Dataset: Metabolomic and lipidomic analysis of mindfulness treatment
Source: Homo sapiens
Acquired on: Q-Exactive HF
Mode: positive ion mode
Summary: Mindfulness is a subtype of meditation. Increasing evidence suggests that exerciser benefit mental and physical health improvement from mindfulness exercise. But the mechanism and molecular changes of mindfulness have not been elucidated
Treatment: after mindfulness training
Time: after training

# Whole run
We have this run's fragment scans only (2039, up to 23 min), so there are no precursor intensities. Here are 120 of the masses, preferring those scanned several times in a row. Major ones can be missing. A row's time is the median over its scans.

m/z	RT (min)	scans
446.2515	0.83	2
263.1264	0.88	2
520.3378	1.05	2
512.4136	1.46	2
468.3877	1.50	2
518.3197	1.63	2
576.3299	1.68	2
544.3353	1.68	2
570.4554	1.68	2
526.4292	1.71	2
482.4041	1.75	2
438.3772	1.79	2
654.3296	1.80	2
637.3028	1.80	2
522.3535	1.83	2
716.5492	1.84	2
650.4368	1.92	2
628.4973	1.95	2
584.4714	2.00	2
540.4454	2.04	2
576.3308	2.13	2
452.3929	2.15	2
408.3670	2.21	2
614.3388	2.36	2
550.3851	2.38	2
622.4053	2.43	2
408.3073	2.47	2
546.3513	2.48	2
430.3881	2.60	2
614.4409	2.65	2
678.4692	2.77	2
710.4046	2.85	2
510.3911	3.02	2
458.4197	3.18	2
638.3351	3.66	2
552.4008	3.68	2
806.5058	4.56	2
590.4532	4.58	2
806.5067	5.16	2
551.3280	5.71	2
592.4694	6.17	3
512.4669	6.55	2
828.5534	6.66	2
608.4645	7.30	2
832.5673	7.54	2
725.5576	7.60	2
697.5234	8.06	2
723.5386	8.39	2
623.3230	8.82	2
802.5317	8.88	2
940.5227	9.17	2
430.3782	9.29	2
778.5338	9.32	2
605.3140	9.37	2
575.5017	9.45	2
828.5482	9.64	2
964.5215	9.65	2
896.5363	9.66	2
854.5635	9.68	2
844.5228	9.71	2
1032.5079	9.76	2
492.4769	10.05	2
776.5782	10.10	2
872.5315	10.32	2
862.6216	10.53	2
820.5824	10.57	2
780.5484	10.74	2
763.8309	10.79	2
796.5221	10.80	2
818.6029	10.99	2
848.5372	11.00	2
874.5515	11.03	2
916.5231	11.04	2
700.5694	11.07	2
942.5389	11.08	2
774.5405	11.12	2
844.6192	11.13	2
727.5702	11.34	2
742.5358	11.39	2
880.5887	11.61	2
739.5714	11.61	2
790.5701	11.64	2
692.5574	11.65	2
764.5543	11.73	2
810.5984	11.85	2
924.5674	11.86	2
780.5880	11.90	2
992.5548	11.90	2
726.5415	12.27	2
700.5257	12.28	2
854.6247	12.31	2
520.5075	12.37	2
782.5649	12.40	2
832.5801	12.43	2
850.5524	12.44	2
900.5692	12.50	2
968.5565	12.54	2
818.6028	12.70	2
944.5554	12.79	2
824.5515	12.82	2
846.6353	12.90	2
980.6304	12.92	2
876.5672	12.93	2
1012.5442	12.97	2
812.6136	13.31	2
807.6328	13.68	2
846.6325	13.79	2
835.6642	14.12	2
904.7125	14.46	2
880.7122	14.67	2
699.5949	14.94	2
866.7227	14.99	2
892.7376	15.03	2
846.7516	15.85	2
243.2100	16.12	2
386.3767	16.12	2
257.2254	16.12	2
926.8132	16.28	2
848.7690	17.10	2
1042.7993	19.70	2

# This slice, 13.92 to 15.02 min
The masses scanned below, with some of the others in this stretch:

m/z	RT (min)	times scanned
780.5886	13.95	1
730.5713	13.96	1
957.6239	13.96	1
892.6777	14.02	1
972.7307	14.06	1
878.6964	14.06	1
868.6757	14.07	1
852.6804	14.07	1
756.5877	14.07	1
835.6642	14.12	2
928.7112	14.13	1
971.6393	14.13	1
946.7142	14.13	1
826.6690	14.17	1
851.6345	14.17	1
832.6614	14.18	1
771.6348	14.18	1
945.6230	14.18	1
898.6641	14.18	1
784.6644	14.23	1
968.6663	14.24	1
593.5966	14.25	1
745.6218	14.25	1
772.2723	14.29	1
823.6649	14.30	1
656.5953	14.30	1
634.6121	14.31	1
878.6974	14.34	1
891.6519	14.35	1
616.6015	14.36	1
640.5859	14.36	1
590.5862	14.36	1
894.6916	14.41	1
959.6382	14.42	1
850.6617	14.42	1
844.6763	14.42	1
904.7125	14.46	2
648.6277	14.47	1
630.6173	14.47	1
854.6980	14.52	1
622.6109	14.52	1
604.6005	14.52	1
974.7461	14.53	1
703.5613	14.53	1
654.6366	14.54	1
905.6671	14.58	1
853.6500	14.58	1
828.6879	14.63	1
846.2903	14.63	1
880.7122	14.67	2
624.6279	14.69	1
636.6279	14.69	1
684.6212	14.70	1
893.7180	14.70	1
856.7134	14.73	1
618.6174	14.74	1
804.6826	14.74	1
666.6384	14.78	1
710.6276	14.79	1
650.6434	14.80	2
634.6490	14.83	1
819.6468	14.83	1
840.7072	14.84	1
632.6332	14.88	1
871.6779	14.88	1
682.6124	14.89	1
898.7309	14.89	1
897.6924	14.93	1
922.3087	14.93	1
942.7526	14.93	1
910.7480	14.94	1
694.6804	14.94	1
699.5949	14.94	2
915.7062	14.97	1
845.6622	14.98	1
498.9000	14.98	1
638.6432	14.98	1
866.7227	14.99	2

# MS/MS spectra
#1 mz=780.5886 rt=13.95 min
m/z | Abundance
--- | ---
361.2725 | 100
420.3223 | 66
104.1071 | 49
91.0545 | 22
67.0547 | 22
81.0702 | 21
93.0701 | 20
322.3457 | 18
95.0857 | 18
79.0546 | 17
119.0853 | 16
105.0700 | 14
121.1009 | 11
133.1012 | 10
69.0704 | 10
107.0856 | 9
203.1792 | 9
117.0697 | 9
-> Ion C45H83NO7P+, likely [M+H]+ of C45H82NO7P; structure open. Class: Glycerophospholipids.
Annotated peaks:
67.0547 C5H7+
69.0704 C5H9+
79.0546 C6H7+
81.0702 C6H9+
91.0545 C7H7+
93.0701 C7H9+
95.0857 C7H11+
104.1071 C5H14NO+
105.0700 C8H9+
107.0856 C8H11+
117.0697 C9H9+
119.0853 C9H11+
121.1009 C9H13+
133.1012 C10H13+
203.1792 C15H23+
322.3457 C22H44N+
361.2725 C23H37O3+
420.3223 C22H47NO4P+

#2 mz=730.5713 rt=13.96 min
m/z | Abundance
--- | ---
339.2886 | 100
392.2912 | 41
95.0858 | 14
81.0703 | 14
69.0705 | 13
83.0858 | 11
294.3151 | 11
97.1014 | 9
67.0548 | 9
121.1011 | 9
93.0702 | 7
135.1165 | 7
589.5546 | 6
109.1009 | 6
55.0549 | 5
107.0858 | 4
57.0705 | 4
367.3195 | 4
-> [M+H]+ of PE O-36:2, C41H80NO7P.
Annotated peaks:
55.0549 C4H7+
57.0705 C4H9+
67.0548 C5H7+
69.0705 C5H9+
81.0703 C6H9+
83.0858 C6H11+
93.0702 C7H9+
95.0858 C7H11+
97.1014 C7H13+
107.0858 C8H11+
109.1009 C8H13+
121.1011 C9H13+
135.1165 C10H15+
294.3151 C20H40N+
339.2886 C21H39O3+
367.3195 C23H43O3+
392.2912 C20H43NO4P+
589.5546 C39H73O3+

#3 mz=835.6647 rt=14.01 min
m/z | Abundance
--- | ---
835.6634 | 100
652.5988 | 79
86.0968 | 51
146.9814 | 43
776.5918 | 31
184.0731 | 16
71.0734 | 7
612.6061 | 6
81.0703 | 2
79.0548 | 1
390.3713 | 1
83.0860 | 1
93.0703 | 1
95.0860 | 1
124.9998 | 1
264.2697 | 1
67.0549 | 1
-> [M+Na]+ of SM 42:2;O2, C47H93N2O6P.
Annotated peaks:
86.0968 C5H12N+
146.9814 C2H5NaO4P+
652.5988 C42H79NNaO2+
776.5918 C44H84NNaO6P+ (loss of C3H9N)
835.6634 precursor

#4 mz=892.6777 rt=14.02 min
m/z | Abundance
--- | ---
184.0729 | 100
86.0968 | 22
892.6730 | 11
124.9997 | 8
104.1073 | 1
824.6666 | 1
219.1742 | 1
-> Fragments are those of a phosphatidylcholine. Mass fits PC 44:5, C52H94NO8P, as [M+H]+.
Annotated peaks:
86.0968 C5H12N+
124.9997 C2H6O4P+
184.0729 C5H15NO4P+
892.6730 precursor

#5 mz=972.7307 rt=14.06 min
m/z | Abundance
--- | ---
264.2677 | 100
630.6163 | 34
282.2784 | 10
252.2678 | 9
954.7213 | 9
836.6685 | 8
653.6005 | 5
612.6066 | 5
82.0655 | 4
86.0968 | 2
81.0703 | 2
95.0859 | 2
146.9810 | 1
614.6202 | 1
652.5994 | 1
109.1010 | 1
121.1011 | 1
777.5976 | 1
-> Ion C54H102NO13+, likely [M+H]+ of C54H101NO13; structure open. Class: Sphingolipids.
Annotated peaks:
82.0655 C5H8N+
252.2678 C17H34N+
264.2677 C18H34N+
282.2784 C18H36NO+
612.6066 C42H78NO+
630.6163 C42H80NO2+
954.7213 C54H100NO12+ (loss of H2O)

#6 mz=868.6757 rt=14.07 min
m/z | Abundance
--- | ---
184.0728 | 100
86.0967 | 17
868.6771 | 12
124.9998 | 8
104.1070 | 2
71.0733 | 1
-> PC 42:3, C50H94NO8P, [M+H]+; phosphatidylcholine by its class-specific fragments.
Annotated peaks:
86.0967 C5H12N+
124.9998 C2H6O4P+
184.0728 C5H15NO4P+
868.6771 precursor

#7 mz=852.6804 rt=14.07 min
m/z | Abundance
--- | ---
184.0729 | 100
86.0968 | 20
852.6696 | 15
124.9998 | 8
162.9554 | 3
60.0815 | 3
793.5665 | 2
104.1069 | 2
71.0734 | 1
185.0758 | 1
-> ether phosphatidylcholine; PC O-42:4; C50H94NO7P; [M+H]+.
Annotated peaks:
86.0968 C5H12N+
124.9998 C2H6O4P+
184.0729 C5H15NO4P+

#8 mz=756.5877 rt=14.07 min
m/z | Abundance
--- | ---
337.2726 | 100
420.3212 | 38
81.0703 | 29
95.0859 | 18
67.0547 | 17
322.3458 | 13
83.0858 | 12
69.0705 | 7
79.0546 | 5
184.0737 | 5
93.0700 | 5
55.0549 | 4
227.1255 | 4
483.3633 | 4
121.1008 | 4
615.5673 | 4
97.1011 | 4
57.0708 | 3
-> The ion is C43H83NO7P+. Class: Glycerophospholipids.
Annotated peaks:
55.0549 C4H7+
67.0547 C5H7+
69.0705 C5H9+
79.0546 C6H7+
81.0703 C6H9+
83.0858 C6H11+
93.0700 C7H9+
95.0859 C7H11+
184.0737 C5H15NO4P+
322.3458 C22H44N+
337.2726 C21H37O3+

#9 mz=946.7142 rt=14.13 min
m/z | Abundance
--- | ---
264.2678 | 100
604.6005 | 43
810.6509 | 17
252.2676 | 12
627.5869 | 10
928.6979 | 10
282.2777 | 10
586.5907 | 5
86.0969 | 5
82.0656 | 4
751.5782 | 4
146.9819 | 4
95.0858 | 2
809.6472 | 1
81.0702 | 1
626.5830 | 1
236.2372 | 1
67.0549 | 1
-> Ion C52H100NO13+, likely [M+H]+ of C52H99NO13; structure open. Class: Sphingolipids.
Annotated peaks:
82.0656 C5H8N+
86.0969 C5H12N+
264.2678 C18H34N+
586.5907 C40H76NO+
604.6005 C40H78NO2+

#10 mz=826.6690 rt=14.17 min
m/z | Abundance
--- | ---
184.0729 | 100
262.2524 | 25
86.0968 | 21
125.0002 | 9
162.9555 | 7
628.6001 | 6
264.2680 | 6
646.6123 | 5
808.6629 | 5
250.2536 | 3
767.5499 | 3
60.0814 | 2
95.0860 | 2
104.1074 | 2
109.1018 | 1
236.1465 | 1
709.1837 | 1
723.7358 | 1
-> [M+H]+ of PC O-40:3, C48H92NO7P (rule-based lipid annotation). Only the total of carbons and double bonds is known.
Annotated peaks:
86.0968 C5H12N+
125.0002 C2H6O4P+
184.0729 C5H15NO4P+
262.2524 C18H32N+
264.2680 C18H34N+
646.6123 C42H80NO3+
808.6629 C48H91NO6P+ (loss of H2O)

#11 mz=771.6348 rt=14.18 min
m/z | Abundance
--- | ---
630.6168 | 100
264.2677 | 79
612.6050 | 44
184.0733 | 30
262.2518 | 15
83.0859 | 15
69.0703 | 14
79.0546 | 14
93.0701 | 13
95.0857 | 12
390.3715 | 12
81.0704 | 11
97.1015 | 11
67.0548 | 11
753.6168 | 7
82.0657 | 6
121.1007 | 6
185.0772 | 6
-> The ion is C44H88N2O6P+. Class: Organic phosphoric acids and derivatives.
Annotated peaks:
67.0548 C5H7+
69.0703 C5H9+
79.0546 C6H7+
81.0704 C6H9+
82.0657 C5H8N+
83.0859 C6H11+
93.0701 C7H9+
95.0857 C7H11+
97.1015 C7H13+
121.1007 C9H13+
184.0733 C5H15NO4P+
264.2677 C18H34N+
630.6168 C42H80NO2+

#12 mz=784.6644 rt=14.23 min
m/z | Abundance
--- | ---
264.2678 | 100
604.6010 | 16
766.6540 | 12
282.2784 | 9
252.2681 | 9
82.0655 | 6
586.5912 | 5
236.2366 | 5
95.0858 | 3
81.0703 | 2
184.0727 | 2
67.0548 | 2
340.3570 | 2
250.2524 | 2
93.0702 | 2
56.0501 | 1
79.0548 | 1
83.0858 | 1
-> [M+H]+ of HexCer 18:1;O2/22:0, C46H89NO8 (rule-based lipid annotation).
Annotated peaks:
82.0655 C5H8N+
236.2366 C16H30N+
252.2681 C17H34N+
264.2678 C18H34N+
282.2784 C18H36NO+
586.5912 C40H76NO+
604.6010 C40H78NO2+
766.6540 C46H88NO7+ (loss of H2O)

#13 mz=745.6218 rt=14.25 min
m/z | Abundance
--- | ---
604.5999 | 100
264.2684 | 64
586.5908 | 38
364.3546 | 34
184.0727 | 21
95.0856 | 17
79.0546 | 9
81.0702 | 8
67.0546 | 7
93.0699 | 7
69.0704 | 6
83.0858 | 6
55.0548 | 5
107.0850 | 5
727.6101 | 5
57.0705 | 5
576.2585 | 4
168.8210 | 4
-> The ion is C42H86N2O6P+. Class: Organic phosphoric acids and derivatives.
Annotated peaks:
55.0548 C4H7+
57.0705 C4H9+
67.0546 C5H7+
69.0704 C5H9+
79.0546 C6H7+
81.0702 C6H9+
83.0858 C6H11+
93.0699 C7H9+
95.0856 C7H11+
107.0850 C8H11+
184.0727 C5H15NO4P+
264.2684 C18H34N+
586.5908 C40H76NO+
727.6101 C42H84N2O5P+ (loss of H2O)

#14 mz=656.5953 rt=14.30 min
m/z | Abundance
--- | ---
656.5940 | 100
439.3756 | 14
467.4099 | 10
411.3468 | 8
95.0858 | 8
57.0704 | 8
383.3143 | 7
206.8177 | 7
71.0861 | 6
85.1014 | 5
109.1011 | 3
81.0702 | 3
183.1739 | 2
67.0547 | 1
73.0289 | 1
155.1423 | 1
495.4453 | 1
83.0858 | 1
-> The ion is C41H79NNaO3+. Class: Fatty Acyls. Another ion of the same compound would help confirm this.
Annotated peaks:
57.0704 C4H9+
67.0547 C5H7+
71.0861 C5H11+
73.0289 C3H5O2+
81.0702 C6H9+
83.0858 C6H11+
85.1014 C6H13+
95.0858 C7H11+
109.1011 C8H13+
155.1423 C10H19O+
183.1739 C12H23O+
656.5940 precursor

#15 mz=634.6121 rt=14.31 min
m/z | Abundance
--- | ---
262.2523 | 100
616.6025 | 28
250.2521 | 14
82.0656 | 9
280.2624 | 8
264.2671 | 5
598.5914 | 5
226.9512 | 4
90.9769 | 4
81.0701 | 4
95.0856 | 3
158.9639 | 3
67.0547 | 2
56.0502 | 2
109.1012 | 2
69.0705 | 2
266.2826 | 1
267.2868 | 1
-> Ion C41H80NO3+, likely [M+H]+ of C41H79NO3; structure open. Class: Fatty Acyls.
Annotated peaks:
81.0701 C6H9+
82.0656 C5H8N+
250.2521 C17H32N+
262.2523 C18H32N+
280.2624 C18H34NO+
598.5914 C41H76NO+ (loss of 2 H2O)
616.6025 C41H78NO2+ (loss of H2O)

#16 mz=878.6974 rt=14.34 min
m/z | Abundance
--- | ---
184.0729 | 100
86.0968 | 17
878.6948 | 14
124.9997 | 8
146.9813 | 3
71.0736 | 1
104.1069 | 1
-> [M+H]+ of PC O-44:5, C52H96NO7P.
Annotated peaks:
86.0968 C5H12N+
124.9997 C2H6O4P+
184.0729 C5H15NO4P+
878.6948 precursor

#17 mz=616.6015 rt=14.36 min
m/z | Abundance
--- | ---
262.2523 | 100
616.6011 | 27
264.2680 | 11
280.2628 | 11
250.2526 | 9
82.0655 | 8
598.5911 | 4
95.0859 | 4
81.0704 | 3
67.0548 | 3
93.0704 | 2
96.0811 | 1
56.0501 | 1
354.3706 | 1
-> Elutes with scan 15, and the two masses fit one molecule, C41H79NO3, as [M+H]+ there and [M+H-H2O]+ here. That would make the ion C41H78NO2+.
Annotated peaks:
82.0655 C5H8N+
250.2526 C17H32N+
262.2523 C18H32N+
264.2680 C18H34N+
280.2628 C18H34NO+
616.6011 precursor

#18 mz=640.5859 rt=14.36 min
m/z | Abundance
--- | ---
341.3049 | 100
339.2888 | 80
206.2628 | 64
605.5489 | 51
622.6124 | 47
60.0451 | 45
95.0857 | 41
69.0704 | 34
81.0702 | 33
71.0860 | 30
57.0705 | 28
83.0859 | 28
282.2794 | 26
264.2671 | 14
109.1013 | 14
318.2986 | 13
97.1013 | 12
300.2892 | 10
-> The ion is C39H78NO5+. Class: Glycerolipids.
Annotated peaks:
57.0705 C4H9+
69.0704 C5H9+
71.0860 C5H11+
81.0702 C6H9+
83.0859 C6H11+
95.0857 C7H11+
97.1013 C7H13+
109.1013 C8H13+
282.2794 C18H36NO+
300.2892 C18H38NO2+
339.2888 C21H39O3+
341.3049 C21H41O3+
605.5489 C39H73O4+ (loss of H2O + NH3)

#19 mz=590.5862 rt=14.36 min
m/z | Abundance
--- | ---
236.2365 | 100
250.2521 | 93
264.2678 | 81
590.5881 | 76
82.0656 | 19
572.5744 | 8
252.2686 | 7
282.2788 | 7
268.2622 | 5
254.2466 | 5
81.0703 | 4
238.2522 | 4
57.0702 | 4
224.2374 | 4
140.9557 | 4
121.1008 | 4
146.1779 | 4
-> The ion is C39H76NO2+. Class: Sphingolipids.
Annotated peaks:
57.0702 C4H9+
81.0703 C6H9+
82.0656 C5H8N+
224.2374 C15H30N+
236.2365 C16H30N+
238.2522 C16H32N+
250.2521 C17H32N+
252.2686 C17H34N+
264.2678 C18H34N+
282.2788 C18H36NO+
572.5744 C39H74NO+ (loss of H2O)
590.5881 precursor

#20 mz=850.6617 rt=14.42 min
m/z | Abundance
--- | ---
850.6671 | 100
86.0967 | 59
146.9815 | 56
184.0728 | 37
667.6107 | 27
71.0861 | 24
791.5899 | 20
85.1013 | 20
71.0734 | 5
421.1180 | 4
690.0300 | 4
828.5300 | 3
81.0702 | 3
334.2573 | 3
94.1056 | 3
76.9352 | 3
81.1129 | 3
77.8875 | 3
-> Probably PC O-40:2, C48H94NO7P, as [M+Na]+.
Annotated peaks:
71.0861 C5H11+
81.0702 C6H9+
85.1013 C6H13+
86.0967 C5H12N+
146.9815 C2H5NaO4P+
791.5899 C45H85NaO7P+ (loss of C3H9N)
850.6671 precursor

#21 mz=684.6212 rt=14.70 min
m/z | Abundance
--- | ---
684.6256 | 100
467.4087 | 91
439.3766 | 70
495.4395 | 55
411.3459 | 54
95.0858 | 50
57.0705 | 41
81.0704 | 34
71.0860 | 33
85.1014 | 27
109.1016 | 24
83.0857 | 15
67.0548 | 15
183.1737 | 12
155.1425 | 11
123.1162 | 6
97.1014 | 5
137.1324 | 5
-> Low-mass fragments fit 137.1324 C10H17+, 123.1162 C9H15+, 109.1016 C8H13+, 97.1014 C7H13+, 95.0858 C7H11+, 85.1014 C6H13+, 83.0857 C6H11+, 81.0704 C6H9+, 71.0860 C5H11+, 67.0548 C5H7+, 57.0705 C4H9+.

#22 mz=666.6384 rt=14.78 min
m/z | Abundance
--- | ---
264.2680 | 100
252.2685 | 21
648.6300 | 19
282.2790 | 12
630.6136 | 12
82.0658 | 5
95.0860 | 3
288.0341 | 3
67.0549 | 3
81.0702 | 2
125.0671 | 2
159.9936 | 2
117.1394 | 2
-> Tentatively the lipid Cer 42:1;O3 (C42H83NO4, [M+H]+).
Annotated peaks:
82.0658 C5H8N+
252.2685 C17H34N+
264.2680 C18H34N+
282.2790 C18H36NO+
648.6300 C42H82NO3+ (loss of H2O)

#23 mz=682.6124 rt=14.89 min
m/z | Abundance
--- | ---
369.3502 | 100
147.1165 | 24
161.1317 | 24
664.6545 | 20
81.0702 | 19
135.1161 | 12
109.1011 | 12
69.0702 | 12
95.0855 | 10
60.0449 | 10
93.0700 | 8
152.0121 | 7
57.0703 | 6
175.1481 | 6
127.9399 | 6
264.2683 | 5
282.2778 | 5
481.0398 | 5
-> Probably CE 18:2;O, C45H76O3, as [M+NH4]+. A better scan would help confirm this.
Annotated peaks:
57.0703 C4H9+
69.0702 C5H9+
81.0702 C6H9+
93.0700 C7H9+
95.0855 C7H11+
109.1011 C8H13+
135.1161 C10H15+
147.1165 C11H15+
161.1317 C12H17+
175.1481 C13H19+
264.2683 C18H34N+
369.3502 C27H45+

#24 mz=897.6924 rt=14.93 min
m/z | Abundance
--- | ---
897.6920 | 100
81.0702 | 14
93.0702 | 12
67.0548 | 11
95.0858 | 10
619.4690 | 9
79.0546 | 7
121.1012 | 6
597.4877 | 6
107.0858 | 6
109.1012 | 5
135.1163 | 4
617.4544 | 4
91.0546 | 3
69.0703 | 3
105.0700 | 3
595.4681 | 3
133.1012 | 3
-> Ion C57H94NaO6+, likely [M+Na]+ of C57H94O6; structure open. Class: Glycerolipids.
Annotated peaks:
67.0548 C5H7+
69.0703 C5H9+
79.0546 C6H7+
81.0702 C6H9+
91.0546 C7H7+
93.0702 C7H9+
95.0858 C7H11+
105.0700 C8H9+
107.0858 C8H11+
109.1012 C8H13+
121.1012 C9H13+
133.1012 C10H13+
135.1163 C10H15+
595.4681 C37H64NaO4+
619.4690 C39H64NaO4+
897.6920 precursor

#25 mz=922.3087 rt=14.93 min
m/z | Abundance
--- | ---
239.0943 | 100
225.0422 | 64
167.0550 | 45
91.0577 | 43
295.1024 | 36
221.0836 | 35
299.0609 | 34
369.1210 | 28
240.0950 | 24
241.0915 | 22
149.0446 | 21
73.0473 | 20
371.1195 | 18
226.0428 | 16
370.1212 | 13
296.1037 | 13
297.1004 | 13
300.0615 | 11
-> Likely siloxane background ion.

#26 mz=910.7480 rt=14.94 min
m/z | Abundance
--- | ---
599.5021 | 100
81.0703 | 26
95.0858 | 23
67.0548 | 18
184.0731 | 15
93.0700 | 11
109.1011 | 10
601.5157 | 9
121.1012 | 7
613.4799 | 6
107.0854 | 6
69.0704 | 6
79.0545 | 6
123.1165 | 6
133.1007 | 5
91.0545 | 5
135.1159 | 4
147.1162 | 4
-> Ion formula probably C57H100NO7+.
Annotated peaks:
67.0548 C5H7+
69.0704 C5H9+
79.0545 C6H7+
81.0703 C6H9+
91.0545 C7H7+
93.0700 C7H9+
95.0858 C7H11+
107.0854 C8H11+
109.1011 C8H13+
121.1012 C9H13+
123.1165 C9H15+
133.1007 C10H13+
147.1162 C11H15+
599.5021 C39H67O4+

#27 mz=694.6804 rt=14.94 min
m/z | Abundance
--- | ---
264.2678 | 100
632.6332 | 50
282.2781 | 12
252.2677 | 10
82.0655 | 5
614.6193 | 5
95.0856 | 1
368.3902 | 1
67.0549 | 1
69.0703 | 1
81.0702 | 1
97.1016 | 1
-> Candidate ion formulas, none certain: C43H88N3O3+ 0.78. Top candidate: [M+H]+ of C43H87N3O3. Assuming C43H88N3O3+: assigned product ions: 632.6332 C42H82NO2+, 614.6193 C37H80N3O3+, 282.2781 C18H36NO+, 264.2678 C18H34N+, 252.2677 C17H34N+, 82.0655 C5H8N+.

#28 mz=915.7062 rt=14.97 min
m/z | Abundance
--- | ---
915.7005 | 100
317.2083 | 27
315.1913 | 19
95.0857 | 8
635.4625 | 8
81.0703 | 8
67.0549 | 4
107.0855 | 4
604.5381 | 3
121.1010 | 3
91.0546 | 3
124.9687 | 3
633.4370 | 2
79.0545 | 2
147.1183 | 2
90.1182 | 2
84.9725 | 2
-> Ion formula probably C57H96NaO7+.
Annotated peaks:
67.0549 C5H7+
79.0545 C6H7+
81.0703 C6H9+
91.0546 C7H7+
95.0857 C7H11+
107.0855 C8H11+
121.1010 C9H13+
317.2083 C18H30NaO3+
635.4625 C39H64NaO5+
915.7005 precursor

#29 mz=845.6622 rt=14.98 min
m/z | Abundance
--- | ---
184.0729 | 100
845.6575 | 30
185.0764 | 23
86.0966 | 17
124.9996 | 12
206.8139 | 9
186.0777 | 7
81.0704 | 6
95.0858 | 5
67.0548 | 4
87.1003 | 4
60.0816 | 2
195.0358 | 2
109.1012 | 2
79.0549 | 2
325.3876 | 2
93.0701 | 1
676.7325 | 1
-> Low-mass fragments fit 95.0858 C7H11+, 86.0966 C5H12N+, 81.0704 C6H9+.

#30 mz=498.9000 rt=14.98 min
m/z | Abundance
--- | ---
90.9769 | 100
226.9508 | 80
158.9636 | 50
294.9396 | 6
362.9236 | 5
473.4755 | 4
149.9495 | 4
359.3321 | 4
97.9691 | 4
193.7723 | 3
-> Likely salt cluster ion.

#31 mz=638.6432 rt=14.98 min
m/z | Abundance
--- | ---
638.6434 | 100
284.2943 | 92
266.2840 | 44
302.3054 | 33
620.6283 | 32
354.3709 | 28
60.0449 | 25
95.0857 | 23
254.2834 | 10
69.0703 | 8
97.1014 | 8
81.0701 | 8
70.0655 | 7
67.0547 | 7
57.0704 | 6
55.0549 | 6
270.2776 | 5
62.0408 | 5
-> Tentatively the lipid Cer 41:0;O2 (C41H83NO3, [M+H]+).
Annotated peaks:
55.0549 C4H7+
57.0704 C4H9+
60.0449 C2H6NO+
67.0547 C5H7+
69.0703 C5H9+
70.0655 C4H8N+
81.0701 C6H9+
95.0857 C7H11+
97.1014 C7H13+
254.2834 C17H36N+
266.2840 C18H36N+
284.2943 C18H38NO+
302.3054 C18H40NO2+
638.6434 precursor

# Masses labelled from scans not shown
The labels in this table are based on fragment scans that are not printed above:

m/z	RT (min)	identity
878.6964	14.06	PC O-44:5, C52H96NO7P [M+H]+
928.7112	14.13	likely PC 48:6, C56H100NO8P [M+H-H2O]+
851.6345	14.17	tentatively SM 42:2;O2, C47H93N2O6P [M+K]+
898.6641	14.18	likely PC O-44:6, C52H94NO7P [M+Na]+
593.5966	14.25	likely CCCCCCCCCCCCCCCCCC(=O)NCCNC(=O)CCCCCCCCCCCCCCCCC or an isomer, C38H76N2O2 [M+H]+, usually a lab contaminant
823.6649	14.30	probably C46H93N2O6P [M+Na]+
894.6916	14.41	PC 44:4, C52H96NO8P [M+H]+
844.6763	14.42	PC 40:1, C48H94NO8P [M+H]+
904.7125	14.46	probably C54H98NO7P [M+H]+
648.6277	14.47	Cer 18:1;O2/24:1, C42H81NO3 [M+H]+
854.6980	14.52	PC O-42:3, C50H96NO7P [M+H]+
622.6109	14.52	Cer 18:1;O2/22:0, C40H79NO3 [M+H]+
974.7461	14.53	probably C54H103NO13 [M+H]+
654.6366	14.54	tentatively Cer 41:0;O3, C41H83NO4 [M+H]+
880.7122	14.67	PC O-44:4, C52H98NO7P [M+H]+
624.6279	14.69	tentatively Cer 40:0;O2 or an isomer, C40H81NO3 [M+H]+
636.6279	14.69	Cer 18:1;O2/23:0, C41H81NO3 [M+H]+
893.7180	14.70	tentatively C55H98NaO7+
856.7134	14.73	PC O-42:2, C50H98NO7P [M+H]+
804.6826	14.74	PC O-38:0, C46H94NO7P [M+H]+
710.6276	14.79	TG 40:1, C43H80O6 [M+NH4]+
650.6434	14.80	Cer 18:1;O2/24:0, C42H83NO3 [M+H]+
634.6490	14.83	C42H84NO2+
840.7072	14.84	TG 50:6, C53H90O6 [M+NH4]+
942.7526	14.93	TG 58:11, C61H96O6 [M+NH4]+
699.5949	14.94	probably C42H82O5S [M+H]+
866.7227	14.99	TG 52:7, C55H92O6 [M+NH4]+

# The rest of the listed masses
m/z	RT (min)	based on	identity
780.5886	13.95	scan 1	probably C45H82NO7P [M+H]+
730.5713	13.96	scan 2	PE O-36:2, C41H80NO7P [M+H]+
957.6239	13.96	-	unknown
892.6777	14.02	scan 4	PC 44:5, C52H94NO8P [M+H]+
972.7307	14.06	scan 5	probably C54H101NO13 [M+H]+
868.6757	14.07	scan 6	PC 42:3, C50H94NO8P [M+H]+
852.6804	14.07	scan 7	PC O-42:4, C50H94NO7P [M+H]+
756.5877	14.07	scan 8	C43H83NO7P+
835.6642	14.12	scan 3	SM 42:2;O2, C47H93N2O6P [M+Na]+
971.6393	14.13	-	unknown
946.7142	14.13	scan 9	probably C52H99NO13 [M+H]+
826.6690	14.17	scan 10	PC O-40:3, C48H92NO7P [M+H]+
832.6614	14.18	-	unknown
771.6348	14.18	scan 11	C44H88N2O6P+
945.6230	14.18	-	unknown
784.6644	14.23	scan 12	HexCer 18:1;O2/22:0, C46H89NO8 [M+H]+
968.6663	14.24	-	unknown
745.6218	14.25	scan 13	C42H86N2O6P+
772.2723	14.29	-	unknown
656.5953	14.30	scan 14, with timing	probably [M+Na]+ of the molecule that gives 634.6121 (C41H79NO3)
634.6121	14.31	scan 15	probably C41H79NO3 [M+H]+
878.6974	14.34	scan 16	PC O-44:5, C52H96NO7P [M+H]+
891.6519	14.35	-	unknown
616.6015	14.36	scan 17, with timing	probably [M+H-H2O]+ of the molecule that gives 634.6121 (C41H79NO3)
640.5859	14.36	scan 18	C39H78NO5+
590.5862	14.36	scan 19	C39H76NO2+
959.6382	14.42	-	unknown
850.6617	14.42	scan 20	likely PC O-40:2, C48H94NO7P [M+Na]+
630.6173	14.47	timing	probably [M+H-H2O]+ of the molecule that gives 648.6277 (Cer 18:1;O2/24:1)
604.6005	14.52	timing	probably [M+H-H2O]+ of the molecule that gives 622.6109 (Cer 18:1;O2/22:0)
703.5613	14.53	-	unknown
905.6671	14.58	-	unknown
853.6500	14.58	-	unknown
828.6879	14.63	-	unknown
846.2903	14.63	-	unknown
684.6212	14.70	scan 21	unknown
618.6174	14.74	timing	probably [M+H-H2O]+ of the molecule that gives 636.6279 (Cer 18:1;O2/23:0)
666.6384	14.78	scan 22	tentatively Cer 42:1;O3, C42H83NO4 [M+H]+
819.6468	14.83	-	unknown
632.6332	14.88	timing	probably [M+H-H2O]+ of the molecule that gives 650.6434 (Cer 18:1;O2/24:0)
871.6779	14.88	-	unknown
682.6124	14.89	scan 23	likely CE 18:2;O, C45H76O3 [M+NH4]+
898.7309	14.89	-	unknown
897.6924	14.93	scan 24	probably C57H94O6 [M+Na]+
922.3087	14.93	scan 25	probably a siloxane background ion
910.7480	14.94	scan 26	tentatively C57H100NO7+
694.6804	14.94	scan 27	unknown
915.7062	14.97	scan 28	tentatively C57H96NaO7+
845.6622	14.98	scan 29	unknown
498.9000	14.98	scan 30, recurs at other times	probably a salt cluster ion (perhaps background, or a peak's tail)
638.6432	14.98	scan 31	tentatively Cer 41:0;O2, C41H83NO3 [M+H]+

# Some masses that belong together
- At 14.31 min, 3 masses probably come from one molecule, C41H79NO3: 634.6121 [M+H]+, 656.5953 [M+Na]+ and 616.6015 [M+H-H2O]+.
- At 14.47 min, 2 masses probably come from one molecule, Cer 18:1;O2/24:1 (C42H81NO3): 648.6277 [M+H]+ and 630.6173 [M+H-H2O]+.
- At 14.52 min, 2 masses probably come from one molecule, Cer 18:1;O2/22:0 (C40H79NO3): 622.6109 [M+H]+ and 604.6005 [M+H-H2O]+.
- At 14.69 min, 2 masses probably come from one molecule, Cer 18:1;O2/23:0 (C41H81NO3): 636.6279 [M+H]+ and 618.6174 [M+H-H2O]+.
- At 14.80 min, 2 masses probably come from one molecule, Cer 18:1;O2/24:0 (C42H83NO3): 650.6434 [M+H]+ and 632.6332 [M+H-H2O]+.